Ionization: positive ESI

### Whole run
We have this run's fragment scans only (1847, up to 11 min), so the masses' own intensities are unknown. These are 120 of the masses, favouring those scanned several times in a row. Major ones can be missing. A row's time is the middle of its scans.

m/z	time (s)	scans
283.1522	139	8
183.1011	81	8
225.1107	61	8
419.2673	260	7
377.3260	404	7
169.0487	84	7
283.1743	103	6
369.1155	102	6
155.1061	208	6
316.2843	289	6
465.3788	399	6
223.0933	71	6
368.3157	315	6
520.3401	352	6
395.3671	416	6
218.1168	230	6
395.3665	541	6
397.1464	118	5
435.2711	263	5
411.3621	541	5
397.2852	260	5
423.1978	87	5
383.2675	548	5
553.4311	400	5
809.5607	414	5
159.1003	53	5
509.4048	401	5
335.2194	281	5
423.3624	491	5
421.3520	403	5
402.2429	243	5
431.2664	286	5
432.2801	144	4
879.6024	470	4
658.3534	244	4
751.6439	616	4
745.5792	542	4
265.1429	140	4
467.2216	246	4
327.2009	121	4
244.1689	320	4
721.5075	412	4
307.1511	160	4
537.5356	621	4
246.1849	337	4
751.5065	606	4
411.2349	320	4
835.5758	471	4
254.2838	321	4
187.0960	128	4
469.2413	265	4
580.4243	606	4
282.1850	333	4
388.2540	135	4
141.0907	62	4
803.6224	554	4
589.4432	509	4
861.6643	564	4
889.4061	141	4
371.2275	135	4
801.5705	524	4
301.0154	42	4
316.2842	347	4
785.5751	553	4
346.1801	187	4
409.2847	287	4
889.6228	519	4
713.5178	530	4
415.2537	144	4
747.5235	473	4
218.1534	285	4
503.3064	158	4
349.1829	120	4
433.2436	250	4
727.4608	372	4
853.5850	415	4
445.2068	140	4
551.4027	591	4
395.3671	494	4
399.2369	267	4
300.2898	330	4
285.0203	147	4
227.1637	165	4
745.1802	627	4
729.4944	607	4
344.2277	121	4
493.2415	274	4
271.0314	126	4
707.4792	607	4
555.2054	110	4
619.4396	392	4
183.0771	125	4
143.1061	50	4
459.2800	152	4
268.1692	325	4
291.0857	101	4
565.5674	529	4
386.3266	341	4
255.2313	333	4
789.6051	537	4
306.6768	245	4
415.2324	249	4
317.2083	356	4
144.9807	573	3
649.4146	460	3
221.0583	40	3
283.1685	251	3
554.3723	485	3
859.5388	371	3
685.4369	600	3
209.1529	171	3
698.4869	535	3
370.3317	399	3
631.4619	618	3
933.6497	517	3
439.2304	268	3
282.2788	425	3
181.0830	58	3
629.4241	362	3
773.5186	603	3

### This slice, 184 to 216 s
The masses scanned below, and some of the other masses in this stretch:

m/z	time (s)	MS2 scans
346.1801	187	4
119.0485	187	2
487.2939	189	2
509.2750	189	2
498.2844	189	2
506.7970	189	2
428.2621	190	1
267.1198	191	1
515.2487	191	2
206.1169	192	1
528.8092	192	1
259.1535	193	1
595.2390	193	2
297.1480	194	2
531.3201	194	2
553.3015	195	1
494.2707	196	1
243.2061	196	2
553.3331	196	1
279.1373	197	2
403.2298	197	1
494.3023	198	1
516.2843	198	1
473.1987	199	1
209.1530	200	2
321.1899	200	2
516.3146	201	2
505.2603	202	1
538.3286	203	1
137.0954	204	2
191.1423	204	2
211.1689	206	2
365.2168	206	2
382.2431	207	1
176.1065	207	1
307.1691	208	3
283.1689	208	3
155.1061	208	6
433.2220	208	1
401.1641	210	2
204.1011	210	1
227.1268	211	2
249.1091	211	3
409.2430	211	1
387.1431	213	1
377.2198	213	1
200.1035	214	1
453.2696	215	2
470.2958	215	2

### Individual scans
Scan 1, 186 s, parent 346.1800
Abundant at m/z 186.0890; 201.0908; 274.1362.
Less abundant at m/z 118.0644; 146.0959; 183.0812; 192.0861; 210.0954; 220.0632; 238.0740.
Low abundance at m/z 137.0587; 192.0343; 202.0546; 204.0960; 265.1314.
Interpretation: Low-mass fragments fit 146.0959 C10H12N+, 118.0644 C8H8N+.

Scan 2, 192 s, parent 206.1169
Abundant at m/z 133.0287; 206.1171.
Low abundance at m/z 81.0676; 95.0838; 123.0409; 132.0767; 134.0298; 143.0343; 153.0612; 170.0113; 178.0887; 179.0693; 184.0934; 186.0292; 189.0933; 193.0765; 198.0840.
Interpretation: Best ion formula, uncertain: C12H16NO2+.
Peak formulas, by exact mass: 133.0287 C8H5O2+ loss of C4H11N; 206.1171 C12H16NO2+ (precursor)

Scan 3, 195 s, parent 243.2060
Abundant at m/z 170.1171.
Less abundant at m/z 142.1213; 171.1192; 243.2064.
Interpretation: Best ion formula, uncertain: C13H27N2O2+.
Possible structures for C13H26N2O2 [M+H]+ (probability): N,N,N',N'-tetraethylpentanediamide, CCN(CC)C(=O)CCCC(=O)N(CC)CC (0.22); something else (0.78)
Peak formulas, by exact mass: 142.1213 C8H16NO+; 170.1171 C9H16NO2+ loss of C4H11N; 243.2064 C13H27N2O2+ (precursor)

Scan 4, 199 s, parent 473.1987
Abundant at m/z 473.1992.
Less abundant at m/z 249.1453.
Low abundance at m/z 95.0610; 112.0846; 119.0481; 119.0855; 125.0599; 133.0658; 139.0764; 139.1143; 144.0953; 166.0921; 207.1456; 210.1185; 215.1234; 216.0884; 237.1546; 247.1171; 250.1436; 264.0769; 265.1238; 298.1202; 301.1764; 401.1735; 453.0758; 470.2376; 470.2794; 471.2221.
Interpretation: Low-mass fragments fit 125.0599 C7H9O2+, 119.0855 C9H11+.

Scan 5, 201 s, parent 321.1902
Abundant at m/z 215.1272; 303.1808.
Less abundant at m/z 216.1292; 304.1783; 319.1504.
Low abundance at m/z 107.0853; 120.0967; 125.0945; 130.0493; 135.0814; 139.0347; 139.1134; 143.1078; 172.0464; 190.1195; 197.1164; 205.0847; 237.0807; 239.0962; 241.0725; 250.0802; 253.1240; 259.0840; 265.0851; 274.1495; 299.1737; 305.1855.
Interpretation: C15H29O7+; most likely C15H28O7 as [M+H]+. No structure assigned. A better scan would help confirm this.
Possible structures for C15H28O7 [M+H]+ (probability): O=C(O)CCCCCCCC(=O)OCCOCCOCCO (in silico) (0.18); O=C(CCCCCCCC(=O)OCCOCCO)OCCO (in silico) (0.03); something else (0.79)
Peak formulas, by exact mass: 107.0853 C8H11+; 205.0847 C12H13O3+; 215.1272 C11H19O4+

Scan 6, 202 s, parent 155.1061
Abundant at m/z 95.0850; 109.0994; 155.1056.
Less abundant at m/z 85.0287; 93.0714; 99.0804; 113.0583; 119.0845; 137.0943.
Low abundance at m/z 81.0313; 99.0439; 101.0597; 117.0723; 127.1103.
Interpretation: C9H15O2+; most likely C9H14O2 as [M+H]+. No structure assigned. Class: Lactones. A better scan would help confirm this.
Possible structures for C9H14O2 [M+H]+ (probability): Octahydrocoumarin, trans-(-)-, O=C1CCC2CCCCC2O1 (0.30); 5-pent-1-enyloxolan-2-one, CCCC=CC1CCC(=O)O1 (0.16); 5-(3-methylbut-1-enyl)oxolan-2-one, CC(C)C=CC1CCC(=O)O1 (0.04); 5-(2,2-dimethylcyclopropyl)oxolan-2-one, CC1(C)CC1C1CCC(=O)O1 (0.03); something else (0.47)
Peak formulas, by exact mass: 85.0287 C4H5O2+ loss of C5H10; 95.0850 C7H11+ loss of C2H4O2; 99.0439 C5H7O2+ loss of C4H8; 99.0804 C6H11O+ loss of C3H4O; 101.0597 C5H9O2+ loss of C4H6; 113.0583 C6H9O2+ loss of C3H6; 119.0845 C9H11+ loss of 2 H2O; 127.1103 C8H15O+ loss of CO; 155.1056 C9H15O2+ (precursor)

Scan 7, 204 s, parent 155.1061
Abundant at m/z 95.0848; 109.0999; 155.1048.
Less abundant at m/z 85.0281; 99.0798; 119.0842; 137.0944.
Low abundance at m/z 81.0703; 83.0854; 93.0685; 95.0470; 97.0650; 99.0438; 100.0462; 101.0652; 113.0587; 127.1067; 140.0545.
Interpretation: C9H15O2+; most likely C9H14O2 as [M+H]+. No structure assigned. Class: Lactones. A better scan would help confirm this.
Possible structures for C9H14O2 [M+H]+ (probability): Octahydrocoumarin, trans-(-)-, O=C1CCC2CCCCC2O1 (0.30); 5-pent-1-enyloxolan-2-one, CCCC=CC1CCC(=O)O1 (0.16); 5-(3-methylbut-1-enyl)oxolan-2-one, CC(C)C=CC1CCC(=O)O1 (0.04); 5-(2,2-dimethylcyclopropyl)oxolan-2-one, CC1(C)CC1C1CCC(=O)O1 (0.03); something else (0.47)
Peak formulas, by exact mass: 81.0703 C6H9+ loss of C3H6O2; 83.0854 C6H11+ loss of C3H4O2; 85.0281 C4H5O2+ loss of C5H10; 95.0848 C7H11+ loss of C2H4O2; 97.0650 C6H9O+ loss of C3H6O; 99.0438 C5H7O2+ loss of C4H8; 99.0798 C6H11O+ loss of C3H4O; 109.0999 C8H13+ loss of CH2O2; 113.0587 C6H9O2+ loss of C3H6; 119.0842 C9H11+ loss of 2 H2O; 155.1048 C9H15O2+ (precursor)

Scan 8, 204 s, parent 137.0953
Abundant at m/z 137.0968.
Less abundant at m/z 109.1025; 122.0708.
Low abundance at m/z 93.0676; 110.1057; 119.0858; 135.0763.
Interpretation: Appears at about the same time as scan 6, and together they fit one molecule, C9H14O2, as [M+H]+ there and [M+H-H2O]+ here. The ion is then C9H13O+.

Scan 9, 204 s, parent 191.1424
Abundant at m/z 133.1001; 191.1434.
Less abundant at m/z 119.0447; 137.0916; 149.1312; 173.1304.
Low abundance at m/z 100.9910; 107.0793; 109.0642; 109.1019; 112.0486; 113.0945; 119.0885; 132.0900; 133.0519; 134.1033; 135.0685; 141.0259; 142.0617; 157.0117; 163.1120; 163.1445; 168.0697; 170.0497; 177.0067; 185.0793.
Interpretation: C13H19O+; most likely C13H18O as [M+H]+. No structure assigned.
Possible structures for C13H18O [M+H]+ (probability): Megastigmatrienone, C=CC=CC1C(C)=CC(=O)CC1(C)C (0.06); 4-(2,4,4-trimethylcyclohexa-1,5-dien-1-yl)but-3-en-2-one, CC(=O)C=CC1=C(C)CC(C)(C)C=C1 (0.06); 4-(2,6,6-trimethylcyclohex-2-en-1-ylidene)but-3-en-2-one, CC(=O)C=C=C1C(C)=CCCC1(C)C (0.04); something else (0.84)
Peak formulas, by exact mass: 109.0642 C7H9O+ loss of C6H10; 133.1001 C10H13+ loss of C3H6O; 149.1312 C11H17+ loss of C2H2O; 163.1120 C11H15O+ loss of C2H4; 191.1434 C13H19O+ (precursor)

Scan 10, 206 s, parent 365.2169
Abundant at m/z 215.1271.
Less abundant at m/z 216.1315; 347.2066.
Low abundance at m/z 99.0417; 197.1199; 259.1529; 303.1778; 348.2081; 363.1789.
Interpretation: Best ion formula, uncertain: C17H33O8+. This ion alone may not settle the call.
Peak formulas, by exact mass: 215.1271 C11H19O4+; 259.1529 C13H23O5+; 303.1778 C15H27O6+ loss of C2H6O2; 347.2066 C17H31O7+ loss of H2O

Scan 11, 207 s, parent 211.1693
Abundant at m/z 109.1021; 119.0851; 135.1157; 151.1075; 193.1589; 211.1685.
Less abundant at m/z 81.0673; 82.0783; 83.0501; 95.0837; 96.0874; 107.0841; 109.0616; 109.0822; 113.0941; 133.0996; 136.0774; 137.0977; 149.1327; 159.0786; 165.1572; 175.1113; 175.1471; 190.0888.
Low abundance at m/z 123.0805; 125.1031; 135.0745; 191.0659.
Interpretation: The ion is C13H23O2+. A better scan would help confirm this.

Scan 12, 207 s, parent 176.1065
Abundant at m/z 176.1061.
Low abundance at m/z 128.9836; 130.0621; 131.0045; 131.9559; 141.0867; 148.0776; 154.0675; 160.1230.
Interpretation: Best ion formula, uncertain: C11H14NO+.

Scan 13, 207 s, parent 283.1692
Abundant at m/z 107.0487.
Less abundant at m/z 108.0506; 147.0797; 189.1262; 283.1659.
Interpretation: C19H23O2+; most likely C19H22O2 as [M+H]+. No structure assigned. A better scan would help confirm this.
Peak formulas, by exact mass: 107.0487 C7H7O+; 147.0797 C10H11O+; 189.1262 C13H17O+ loss of C6H6O; 283.1659 C19H23O2+ (precursor)

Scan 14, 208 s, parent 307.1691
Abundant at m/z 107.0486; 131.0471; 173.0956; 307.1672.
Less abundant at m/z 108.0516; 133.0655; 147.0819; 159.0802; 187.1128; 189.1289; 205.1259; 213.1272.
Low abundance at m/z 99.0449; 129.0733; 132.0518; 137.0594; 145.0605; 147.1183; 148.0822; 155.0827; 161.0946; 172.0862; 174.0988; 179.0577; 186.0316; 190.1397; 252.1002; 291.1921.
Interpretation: The ion is C21H23O2+. Possibly formed in the source.

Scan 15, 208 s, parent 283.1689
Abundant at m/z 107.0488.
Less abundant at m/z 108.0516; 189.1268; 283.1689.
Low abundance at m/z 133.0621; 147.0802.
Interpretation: The ion is C19H23O2+. A better scan would help confirm this.
Peak formulas, by exact mass: 107.0488 C7H7O+; 147.0802 C10H11O+; 189.1268 C13H17O+ loss of C6H6O; 283.1689 C19H23O2+ (precursor)

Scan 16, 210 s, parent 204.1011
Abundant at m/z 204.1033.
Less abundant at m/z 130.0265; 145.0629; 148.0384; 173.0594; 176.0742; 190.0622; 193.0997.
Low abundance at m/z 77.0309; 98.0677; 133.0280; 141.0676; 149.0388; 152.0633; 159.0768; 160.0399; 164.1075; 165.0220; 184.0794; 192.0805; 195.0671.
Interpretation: Losses from the precursor: CH5N to 173.0594, C4H8 to 148.0384.

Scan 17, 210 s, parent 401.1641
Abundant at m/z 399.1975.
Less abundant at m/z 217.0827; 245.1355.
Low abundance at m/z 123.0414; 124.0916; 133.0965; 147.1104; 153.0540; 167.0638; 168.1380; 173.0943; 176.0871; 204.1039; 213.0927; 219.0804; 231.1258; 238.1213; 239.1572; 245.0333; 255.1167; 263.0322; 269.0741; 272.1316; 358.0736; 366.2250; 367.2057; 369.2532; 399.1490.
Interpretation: Low-mass fragments fit 168.1380 C10H18NO+, 153.0540 C8H9O3+, 133.0965 C5H13N2O2+.

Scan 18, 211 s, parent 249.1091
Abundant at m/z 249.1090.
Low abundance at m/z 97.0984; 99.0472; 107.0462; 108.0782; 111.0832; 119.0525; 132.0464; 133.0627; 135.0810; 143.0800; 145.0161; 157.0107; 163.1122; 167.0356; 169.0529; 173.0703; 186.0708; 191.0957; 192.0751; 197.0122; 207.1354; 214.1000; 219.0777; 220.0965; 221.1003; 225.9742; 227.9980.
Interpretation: Best ion formula, uncertain: C12H18NaO4+. A better scan would help confirm this.

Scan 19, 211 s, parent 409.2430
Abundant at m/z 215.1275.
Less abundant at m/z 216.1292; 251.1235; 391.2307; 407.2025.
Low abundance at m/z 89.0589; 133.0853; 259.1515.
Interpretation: [M+H]+ of C19H36O9; a weak lead is C#CCOCCOCCOCCOCCOCCOCCOCCOCCO or something close to it. A better scan would help confirm this.
Possible structures for C19H36O9 [M+H]+ (probability): C#CCOCCOCCOCCOCCOCCOCCOCCOCCO (0.35); CC(C)=CC(=O)OCCOCCOCCOCCOCCOCCOCCO (0.05); something else (0.60)
Peak formulas, by exact mass: 89.0589 C4H9O2+; 133.0853 C6H13O3+; 215.1275 C11H19O4+; 391.2307 C19H35O8+ loss of H2O

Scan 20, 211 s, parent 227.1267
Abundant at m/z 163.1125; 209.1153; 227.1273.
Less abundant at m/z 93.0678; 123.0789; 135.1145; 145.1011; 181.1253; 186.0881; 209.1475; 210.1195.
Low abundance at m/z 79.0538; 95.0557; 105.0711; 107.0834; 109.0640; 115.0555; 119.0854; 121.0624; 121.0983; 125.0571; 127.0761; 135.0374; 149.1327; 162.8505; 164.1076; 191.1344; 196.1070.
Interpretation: The ion is C12H19O4+. A better scan would help confirm this.

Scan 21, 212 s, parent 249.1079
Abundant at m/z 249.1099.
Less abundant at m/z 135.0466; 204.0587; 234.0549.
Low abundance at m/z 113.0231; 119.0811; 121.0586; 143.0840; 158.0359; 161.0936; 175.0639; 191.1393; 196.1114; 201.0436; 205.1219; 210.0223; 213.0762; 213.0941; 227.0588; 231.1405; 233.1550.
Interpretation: Best ion formula, uncertain: C12H18NaO4+. A better scan would help confirm this.

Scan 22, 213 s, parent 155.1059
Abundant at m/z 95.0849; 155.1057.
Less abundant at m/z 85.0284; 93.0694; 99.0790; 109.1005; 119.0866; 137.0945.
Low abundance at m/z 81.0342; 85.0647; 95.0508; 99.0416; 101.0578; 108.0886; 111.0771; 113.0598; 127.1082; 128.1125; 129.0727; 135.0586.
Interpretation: C9H15O2+; most likely C9H14O2 as [M+H]+. No structure assigned. Class: Lactones. A better scan would help confirm this.
Possible structures for C9H14O2 [M+H]+ (probability): 5-pent-1-enyloxolan-2-one, CCCC=CC1CCC(=O)O1 (0.14); 5-(3-methylbut-1-enyl)oxolan-2-one, CC(C)C=CC1CCC(=O)O1 (0.03); something else (0.83)
Peak formulas, by exact mass: 81.0342 C5H5O+ loss of C4H10O; 85.0284 C4H5O2+ loss of C5H10; 85.0647 C5H9O+ loss of C4H6O; 93.0694 C7H9+ loss of C2H6O2; 95.0849 C7H11+ loss of C2H4O2; 109.1005 C8H13+ loss of CH2O2; 113.0598 C6H9O2+ loss of C3H6; 155.1057 C9H15O2+ (precursor)

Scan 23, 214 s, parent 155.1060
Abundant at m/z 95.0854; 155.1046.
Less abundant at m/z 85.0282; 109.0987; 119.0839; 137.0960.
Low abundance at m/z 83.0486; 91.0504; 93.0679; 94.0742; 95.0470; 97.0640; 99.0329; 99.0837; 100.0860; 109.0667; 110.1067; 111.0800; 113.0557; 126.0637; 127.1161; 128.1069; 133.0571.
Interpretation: The ion is C9H15O2+. A better scan would help confirm this.
Possible structures for C9H14O2 [M+H]+ (probability): 4-Oxo-2-nonenal, CCCCCC(=O)C=CC=O (0.13); something else (0.87)
Peak formulas, by exact mass: 83.0486 C5H7O+ loss of C4H8O; 85.0282 C4H5O2+ loss of C5H10; 95.0854 C7H11+ loss of C2H4O2; 97.0640 C6H9O+ loss of C3H6O; 111.0800 C7H11O+ loss of C2H4O; 137.0960 C9H13O+ loss of H2O; 155.1046 C9H15O2+ (precursor)

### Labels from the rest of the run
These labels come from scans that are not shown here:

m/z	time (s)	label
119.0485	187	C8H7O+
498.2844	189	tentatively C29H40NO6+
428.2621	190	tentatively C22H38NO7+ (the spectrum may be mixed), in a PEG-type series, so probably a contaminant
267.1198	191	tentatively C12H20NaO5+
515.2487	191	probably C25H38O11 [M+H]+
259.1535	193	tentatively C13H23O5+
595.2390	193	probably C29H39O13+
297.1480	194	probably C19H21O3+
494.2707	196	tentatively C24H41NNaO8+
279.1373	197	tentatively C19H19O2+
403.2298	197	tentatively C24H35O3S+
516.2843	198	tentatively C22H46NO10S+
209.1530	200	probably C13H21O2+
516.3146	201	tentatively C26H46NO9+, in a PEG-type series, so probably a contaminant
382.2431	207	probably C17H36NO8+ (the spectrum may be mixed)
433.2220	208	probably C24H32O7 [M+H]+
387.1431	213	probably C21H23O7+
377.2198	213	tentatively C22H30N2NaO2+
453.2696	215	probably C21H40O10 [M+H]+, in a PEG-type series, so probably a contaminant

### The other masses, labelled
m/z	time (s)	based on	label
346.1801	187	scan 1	no label
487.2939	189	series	probably a PEG-type polymer or detergent, in a series with steps of C2H4O
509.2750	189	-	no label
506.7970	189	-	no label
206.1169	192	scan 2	tentatively C12H16NO2+
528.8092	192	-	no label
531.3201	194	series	probably a PEG-type polymer or detergent, in a series with steps of C2H4O
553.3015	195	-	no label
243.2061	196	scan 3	tentatively C13H27N2O2+
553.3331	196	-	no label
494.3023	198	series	probably a PEG-type polymer or detergent, in a series with steps of C2H4O
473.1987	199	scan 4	no label
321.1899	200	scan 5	probably C15H28O7 [M+H]+, in a PEG-type series, so probably a contaminant
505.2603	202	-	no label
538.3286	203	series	probably a PEG-type polymer or detergent, in a series with steps of C2H4O
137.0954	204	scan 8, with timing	probably [M+H-H2O]+ of the molecule that gives 155.1061 (C9H14O2)
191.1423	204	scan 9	probably C13H18O [M+H]+
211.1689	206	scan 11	probably C13H23O2+
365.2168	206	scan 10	tentatively C17H33O8+, in a PEG-type series, so probably a contaminant
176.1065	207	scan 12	tentatively C11H14NO+
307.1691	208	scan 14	probably C21H23O2+
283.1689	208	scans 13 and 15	probably C19H22O2 [M+H]+
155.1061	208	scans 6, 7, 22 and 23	probably C9H14O2 [M+H]+
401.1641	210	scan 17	no label
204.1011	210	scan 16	no label
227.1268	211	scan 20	probably C12H19O4+
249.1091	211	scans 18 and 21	tentatively C12H18NaO4+
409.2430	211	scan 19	tentatively C#CCOCCOCCOCCOCCOCCOCCOCCOCCO or an isomer, C19H36O9 [M+H]+, usually a lab contaminant
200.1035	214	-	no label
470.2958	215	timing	probably [M+NH4]+ of the molecule that gives 453.2696 (C21H40O10), in a PEG-type series, so probably a contaminant

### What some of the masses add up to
- At 208 s, 2 masses probably come from one molecule, C9H14O2: 155.1061 [M+H]+ and 137.0954 [M+H-H2O]+.
- At 215 s, 2 masses probably come from one molecule, C21H40O10, in a PEG-type series, so probably a contaminant: 453.2696 [M+H]+ and 470.2958 [M+NH4]+.